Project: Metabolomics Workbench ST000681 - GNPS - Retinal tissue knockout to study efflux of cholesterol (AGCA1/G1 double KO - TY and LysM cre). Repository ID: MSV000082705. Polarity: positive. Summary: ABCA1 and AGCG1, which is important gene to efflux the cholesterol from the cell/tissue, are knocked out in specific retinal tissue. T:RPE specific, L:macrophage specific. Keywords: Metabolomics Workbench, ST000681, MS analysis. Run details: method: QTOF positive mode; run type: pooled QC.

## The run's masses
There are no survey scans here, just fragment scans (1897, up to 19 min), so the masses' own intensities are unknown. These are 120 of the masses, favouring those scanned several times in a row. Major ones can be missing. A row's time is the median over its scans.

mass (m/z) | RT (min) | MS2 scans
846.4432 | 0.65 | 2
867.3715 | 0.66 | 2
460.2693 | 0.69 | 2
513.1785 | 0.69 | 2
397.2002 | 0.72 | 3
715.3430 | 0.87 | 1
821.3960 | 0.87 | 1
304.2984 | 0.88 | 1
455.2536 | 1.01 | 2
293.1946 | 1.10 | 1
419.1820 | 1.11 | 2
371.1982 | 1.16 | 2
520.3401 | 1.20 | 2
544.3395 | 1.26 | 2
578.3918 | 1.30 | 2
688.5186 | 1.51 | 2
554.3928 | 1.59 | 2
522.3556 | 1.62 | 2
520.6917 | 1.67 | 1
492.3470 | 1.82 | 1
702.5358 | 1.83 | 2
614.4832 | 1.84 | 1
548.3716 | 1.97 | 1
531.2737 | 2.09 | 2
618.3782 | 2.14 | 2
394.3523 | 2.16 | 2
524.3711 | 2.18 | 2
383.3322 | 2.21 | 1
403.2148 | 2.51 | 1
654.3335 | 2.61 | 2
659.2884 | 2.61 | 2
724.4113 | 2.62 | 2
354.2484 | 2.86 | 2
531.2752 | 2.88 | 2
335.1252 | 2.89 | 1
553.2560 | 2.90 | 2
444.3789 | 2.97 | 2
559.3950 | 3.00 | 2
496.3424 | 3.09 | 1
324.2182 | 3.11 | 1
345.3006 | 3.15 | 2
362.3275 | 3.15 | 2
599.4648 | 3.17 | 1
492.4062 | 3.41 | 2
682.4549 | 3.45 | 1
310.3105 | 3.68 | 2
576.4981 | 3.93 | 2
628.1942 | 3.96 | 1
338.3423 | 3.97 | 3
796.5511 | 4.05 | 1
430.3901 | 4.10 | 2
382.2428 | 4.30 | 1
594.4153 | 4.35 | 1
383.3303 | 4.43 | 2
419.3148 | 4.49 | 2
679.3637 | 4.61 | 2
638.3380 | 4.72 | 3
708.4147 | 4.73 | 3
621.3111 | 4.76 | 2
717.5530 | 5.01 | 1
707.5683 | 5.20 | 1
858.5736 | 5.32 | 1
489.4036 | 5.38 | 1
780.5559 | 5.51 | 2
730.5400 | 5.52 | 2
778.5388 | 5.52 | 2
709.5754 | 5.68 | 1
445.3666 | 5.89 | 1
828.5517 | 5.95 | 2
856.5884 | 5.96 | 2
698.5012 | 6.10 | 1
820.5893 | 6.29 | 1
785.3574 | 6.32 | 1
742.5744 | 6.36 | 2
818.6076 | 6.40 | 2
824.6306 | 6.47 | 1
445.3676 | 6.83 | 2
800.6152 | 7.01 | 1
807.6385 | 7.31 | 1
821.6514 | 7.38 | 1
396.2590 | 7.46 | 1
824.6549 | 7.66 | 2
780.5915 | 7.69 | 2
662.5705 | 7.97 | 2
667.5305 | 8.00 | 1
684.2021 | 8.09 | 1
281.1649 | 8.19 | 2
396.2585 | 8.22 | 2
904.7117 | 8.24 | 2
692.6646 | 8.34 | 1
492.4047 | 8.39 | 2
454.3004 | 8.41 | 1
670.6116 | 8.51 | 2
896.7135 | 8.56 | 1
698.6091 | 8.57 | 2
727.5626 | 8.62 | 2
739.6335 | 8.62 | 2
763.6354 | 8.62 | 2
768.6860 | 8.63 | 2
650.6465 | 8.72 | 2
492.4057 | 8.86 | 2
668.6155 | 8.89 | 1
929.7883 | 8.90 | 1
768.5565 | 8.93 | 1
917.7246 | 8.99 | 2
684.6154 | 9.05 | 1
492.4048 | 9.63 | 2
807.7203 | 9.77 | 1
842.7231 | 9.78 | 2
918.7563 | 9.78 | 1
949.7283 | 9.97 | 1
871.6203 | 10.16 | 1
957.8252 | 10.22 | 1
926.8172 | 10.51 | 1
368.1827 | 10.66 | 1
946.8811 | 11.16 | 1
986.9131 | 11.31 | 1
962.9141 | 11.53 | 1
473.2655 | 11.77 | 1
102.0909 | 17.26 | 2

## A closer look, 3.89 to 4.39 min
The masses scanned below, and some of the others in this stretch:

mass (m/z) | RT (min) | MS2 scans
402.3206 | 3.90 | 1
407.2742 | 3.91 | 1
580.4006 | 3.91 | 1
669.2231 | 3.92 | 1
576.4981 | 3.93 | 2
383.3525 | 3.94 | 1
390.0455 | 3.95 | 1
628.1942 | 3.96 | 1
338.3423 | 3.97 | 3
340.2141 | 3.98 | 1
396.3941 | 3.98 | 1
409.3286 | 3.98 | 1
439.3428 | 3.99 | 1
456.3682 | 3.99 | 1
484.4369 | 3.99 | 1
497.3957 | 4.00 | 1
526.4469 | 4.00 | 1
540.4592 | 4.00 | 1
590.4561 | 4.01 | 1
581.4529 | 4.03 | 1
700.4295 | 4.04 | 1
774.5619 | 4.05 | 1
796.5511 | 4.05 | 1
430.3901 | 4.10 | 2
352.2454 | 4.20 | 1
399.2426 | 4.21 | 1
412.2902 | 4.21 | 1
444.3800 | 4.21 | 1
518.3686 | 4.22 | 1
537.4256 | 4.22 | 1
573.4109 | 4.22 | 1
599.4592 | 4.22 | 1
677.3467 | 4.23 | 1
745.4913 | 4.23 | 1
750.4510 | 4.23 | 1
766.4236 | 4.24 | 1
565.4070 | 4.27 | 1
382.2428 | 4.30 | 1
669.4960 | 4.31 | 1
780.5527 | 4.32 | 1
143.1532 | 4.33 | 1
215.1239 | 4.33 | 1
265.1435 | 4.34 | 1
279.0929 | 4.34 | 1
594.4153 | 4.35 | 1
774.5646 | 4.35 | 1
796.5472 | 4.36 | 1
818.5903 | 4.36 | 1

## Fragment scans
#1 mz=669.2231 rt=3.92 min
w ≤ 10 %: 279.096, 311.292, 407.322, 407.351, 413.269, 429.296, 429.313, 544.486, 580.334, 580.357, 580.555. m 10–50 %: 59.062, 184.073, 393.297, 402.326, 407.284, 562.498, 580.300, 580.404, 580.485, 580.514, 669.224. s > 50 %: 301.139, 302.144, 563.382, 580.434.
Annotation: Likely siloxane background ion. This scan alone may not settle the call. Estimated probability 0.93.

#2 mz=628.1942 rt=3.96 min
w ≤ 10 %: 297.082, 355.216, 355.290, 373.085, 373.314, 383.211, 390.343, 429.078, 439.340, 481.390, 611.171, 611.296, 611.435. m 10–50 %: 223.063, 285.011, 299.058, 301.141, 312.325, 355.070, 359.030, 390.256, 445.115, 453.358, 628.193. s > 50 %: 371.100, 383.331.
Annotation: Likely siloxane background ion. This scan alone may not settle the call. Estimated probability 0.93.

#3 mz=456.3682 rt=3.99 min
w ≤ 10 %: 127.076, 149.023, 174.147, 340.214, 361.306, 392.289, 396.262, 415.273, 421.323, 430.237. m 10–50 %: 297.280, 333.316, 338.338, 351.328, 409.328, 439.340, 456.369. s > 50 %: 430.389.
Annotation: Ion formula C26H50NO5+; adduct and structure open. This scan alone may not settle the call.

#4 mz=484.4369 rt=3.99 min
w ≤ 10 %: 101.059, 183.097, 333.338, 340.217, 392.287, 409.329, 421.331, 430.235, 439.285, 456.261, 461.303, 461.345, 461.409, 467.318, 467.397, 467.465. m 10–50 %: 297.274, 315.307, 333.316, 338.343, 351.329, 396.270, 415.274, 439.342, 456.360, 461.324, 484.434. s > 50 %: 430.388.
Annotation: Ion formula probably C29H58NO4+.

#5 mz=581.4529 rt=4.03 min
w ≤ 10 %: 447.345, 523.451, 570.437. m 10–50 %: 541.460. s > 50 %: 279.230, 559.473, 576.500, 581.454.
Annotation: Ion formula C36H62NaO4+; adduct and structure open. This ion alone may not settle the call.

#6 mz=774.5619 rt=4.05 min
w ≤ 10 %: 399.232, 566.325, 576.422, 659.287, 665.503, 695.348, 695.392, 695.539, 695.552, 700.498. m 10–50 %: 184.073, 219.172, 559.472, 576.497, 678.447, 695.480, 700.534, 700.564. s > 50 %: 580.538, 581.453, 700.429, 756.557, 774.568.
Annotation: A weak lead: PC 34:2;O, C42H80NO9P, [M+H]+. This scan alone may not settle the call. Estimated probability 0.68.
Peak assignments:
  774.568: C42H81NO9P+ (precursor)
  756.557: C42H79NO8P+
  700.564: C40H79NO6P+
  695.539: C41H76O6P+
  581.453: C31H66O7P+
  576.497: C36H66NO4+
  559.472: C36H63O4+
  399.232: C28H31O2+
  184.073: C5H15NO4P+

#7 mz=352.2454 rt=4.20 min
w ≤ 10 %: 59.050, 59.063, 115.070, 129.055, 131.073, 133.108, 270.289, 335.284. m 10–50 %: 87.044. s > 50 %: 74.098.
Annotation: Low-mass fragments fit 129.055 C6H9O3+, 87.044 C4H7O2+, 59.050 C3H7O+.

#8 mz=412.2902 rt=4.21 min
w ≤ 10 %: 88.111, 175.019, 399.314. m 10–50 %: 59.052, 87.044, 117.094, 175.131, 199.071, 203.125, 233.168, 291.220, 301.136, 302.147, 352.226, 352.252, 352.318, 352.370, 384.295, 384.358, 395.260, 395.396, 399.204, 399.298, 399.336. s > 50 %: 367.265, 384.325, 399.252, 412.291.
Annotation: Neutral losses: CO to 384.295. Low-mass fragments fit 87.044 C4H7O2+.

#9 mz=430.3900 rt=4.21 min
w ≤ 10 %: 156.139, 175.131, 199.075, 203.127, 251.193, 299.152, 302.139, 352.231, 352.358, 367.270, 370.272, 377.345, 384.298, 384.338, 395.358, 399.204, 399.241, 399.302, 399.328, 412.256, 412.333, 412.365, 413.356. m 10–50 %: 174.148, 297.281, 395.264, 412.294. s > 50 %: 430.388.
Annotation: Ion formula probably C25H52NO4+.

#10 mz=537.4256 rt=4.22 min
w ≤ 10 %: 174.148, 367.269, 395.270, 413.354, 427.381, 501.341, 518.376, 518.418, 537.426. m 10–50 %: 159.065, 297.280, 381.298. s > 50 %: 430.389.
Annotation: Ranked ion formulas (unconfirmed): C31H57N2O5+, score 0.22.

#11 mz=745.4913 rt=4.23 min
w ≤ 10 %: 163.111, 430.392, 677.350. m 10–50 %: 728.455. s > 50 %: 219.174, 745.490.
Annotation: Tentatively CC(C)(C)c1cc(Cn2c(=O)n(Cc3cc(C(C)(C)C)c(O)c(C(C)(C)C)c3)c(=O)n(Cc3cc(C(C)(C)C)c(O)c(C(C)(C)C)c3)c2=O)ccc1O (C44H61N3O6, [M+NH4]+). Estimated probability 0.66. Class: Benzene and substituted derivatives.
Candidates for C44H61N3O6 [M+NH4]+, with the chance of each:
  0.66 CC(C)(C)c1cc(Cn2c(=O)n(Cc3cc(C(C)(C)C)c(O)c(C(C)(C)C)c3)c(=O)n(Cc3cc(C(C)(C)C)c(O)c(C(C)(C)C)c3)c2=O)ccc1O
  0.34 something else
Peak assignments:
  745.490: C44H65N4O6+ (precursor)
  219.174: C15H23O+
  163.111: C11H15O+

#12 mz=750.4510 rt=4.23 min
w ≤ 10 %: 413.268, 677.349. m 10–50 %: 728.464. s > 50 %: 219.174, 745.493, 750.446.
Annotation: Ion formula probably C44H61N3NaO6+.

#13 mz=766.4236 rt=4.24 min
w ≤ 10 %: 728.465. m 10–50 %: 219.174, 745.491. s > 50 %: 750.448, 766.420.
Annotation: Comes out with scan 11, and together they fit one molecule, C44H61N3O6, as [M+NH4]+ there and [M+K]+ here. So this ion is probably C44H61KN3O6+.

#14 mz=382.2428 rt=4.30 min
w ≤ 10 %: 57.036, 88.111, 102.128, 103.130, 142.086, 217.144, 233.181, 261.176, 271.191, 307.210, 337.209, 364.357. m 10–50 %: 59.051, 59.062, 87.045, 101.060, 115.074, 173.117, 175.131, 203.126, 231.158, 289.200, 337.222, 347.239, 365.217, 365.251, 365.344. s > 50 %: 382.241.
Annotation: Neutral losses: NH3 to 365.217, CH3NO to 337.222, C2H5NO2 to 307.210. Low-mass fragments fit 173.117 C9H17O3+, 102.128 C6H16N+, 101.060 C5H9O2+, 88.111 C5H14N+, 87.045 C4H7O2+.

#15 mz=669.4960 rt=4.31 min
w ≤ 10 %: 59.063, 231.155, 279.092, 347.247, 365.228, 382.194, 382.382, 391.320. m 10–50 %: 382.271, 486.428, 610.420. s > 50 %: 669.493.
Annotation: Likely the lipid SM 30:1;O2 (C35H71N2O6P, [M+Na]+). Estimated probability 0.71.
Peak assignments:
  669.493: C35H71N2NaO6P+ (precursor)
  610.420: C32H62NNaO6P+
  382.271: C18H41NO5P+

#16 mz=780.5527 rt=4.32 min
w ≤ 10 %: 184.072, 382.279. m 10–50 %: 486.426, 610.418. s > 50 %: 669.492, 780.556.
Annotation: Ion formula probably C44H79NO8P+.

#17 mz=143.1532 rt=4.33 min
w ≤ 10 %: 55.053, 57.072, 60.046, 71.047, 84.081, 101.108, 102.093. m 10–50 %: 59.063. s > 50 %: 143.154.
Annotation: Ion C8H19N2+, likely [M+H]+ of C8H18N2; structure open.

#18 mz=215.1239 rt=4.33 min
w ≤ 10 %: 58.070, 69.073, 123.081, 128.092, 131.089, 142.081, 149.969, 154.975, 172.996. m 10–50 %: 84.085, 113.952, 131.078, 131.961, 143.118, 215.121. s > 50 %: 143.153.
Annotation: Unknown.

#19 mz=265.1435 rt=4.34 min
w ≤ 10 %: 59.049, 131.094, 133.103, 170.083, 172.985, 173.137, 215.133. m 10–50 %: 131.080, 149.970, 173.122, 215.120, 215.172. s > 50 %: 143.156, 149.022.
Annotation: Ion formula probably C15H21O4+. Some main peaks are unassigned, so the spectrum may be mixed.

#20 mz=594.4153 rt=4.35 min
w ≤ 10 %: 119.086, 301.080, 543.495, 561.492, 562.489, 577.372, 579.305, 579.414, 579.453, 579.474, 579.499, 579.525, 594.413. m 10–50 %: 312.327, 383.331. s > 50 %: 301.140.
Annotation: Ranked ion formulas (unconfirmed): C30H61NO8P+, score 0.11.

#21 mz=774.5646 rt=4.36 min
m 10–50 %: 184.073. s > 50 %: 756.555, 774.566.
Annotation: A weak lead: PC 34:2;O, C42H80NO9P, [M+H]+. Estimated probability 0.59.
Peak assignments:
  774.566: C42H81NO9P+ (precursor)
  756.555: C42H79NO8P+
  184.073: C5H15NO4P+

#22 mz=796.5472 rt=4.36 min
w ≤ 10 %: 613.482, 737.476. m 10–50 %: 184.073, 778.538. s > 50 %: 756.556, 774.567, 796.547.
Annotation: Elutes with scan 21, and the two masses fit one molecule, C42H80NO9P, as [M+H]+ there and [M+Na]+ here. Going by this scan only: Ion formula probably C44H79NO9P+. This scan alone may not settle the call. Estimated probability 0.67.
Peak assignments:
  796.547: C44H79NO9P+ (precursor)
  778.538: C44H77NO8P+
  737.476: C41H70O9P+
  184.073: C5H15NO4P+

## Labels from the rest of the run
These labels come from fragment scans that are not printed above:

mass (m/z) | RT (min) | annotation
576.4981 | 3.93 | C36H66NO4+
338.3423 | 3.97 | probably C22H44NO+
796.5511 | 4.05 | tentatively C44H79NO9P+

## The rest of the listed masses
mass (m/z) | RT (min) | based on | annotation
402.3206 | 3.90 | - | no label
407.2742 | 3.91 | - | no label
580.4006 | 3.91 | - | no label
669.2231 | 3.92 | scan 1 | probably a siloxane background ion
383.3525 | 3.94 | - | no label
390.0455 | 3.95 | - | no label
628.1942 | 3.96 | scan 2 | probably a siloxane background ion
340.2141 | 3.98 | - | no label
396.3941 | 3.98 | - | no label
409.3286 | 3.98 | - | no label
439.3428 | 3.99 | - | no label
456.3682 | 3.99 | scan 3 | probably C26H50NO5+
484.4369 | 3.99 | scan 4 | tentatively C29H58NO4+
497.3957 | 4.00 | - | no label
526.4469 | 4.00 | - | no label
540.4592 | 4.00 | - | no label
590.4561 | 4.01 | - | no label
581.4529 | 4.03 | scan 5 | probably C36H62NaO4+
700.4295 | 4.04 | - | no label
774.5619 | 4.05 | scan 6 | tentatively PC 34:2;O, C42H80NO9P [M+H]+
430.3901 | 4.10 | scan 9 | tentatively C25H52NO4+
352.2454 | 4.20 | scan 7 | no label
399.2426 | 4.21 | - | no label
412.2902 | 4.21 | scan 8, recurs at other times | no label (perhaps background, or a peak's tail)
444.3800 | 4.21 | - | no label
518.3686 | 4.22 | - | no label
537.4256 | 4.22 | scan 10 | no label
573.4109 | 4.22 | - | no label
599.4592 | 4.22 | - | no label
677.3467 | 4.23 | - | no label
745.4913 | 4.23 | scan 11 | tentatively CC(C)(C)c1cc(Cn2c(=O)n(Cc3cc(C(C)(C)C)c(O)c(C(C)(C)C)c3)c(=O)n(Cc3cc(C(C)(C)C)c(O)c(C(C)(C)C)c3)c2=O)ccc1O, C44H61N3O6 [M+NH4]+, usually a lab contaminant
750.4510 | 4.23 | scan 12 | tentatively C44H61N3NaO6+
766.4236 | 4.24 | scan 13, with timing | probably [M+K]+ of the molecule that gives 745.4913 (C44H61N3O6), usually a lab contaminant
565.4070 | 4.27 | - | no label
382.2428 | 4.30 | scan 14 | no label
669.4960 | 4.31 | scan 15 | likely SM 30:1;O2, C35H71N2O6P [M+Na]+
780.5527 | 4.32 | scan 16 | tentatively C44H79NO8P+
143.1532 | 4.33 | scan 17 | probably C8H18N2 [M+H]+
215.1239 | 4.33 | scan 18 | no label
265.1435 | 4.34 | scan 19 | tentatively C15H21O4+ (the spectrum may be mixed)
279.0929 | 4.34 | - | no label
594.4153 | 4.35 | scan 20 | no label
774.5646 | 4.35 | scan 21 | tentatively PC 34:2;O, C42H80NO9P [M+H]+
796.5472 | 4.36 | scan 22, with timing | tentatively C44H79NO9P+, though it may just be [M+Na]+ of the molecule that gives 774.5646 (tentatively PC 34:2;O)
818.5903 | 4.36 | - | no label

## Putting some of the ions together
- At 4.23 min, 2 masses probably come from one molecule, tentatively CC(C)(C)c1cc(Cn2c(=O)n(Cc3cc(C(C)(C)C)c(O)c(C(C)(C)C)c3)c(=O)n(Cc3cc(C(C)(C)C)c(O)c(C(C)(C)C)c3)c2=O)ccc1O (C44H61N3O6), usually a lab contaminant: 745.4913 [M+NH4]+ and 766.4236 [M+K]+.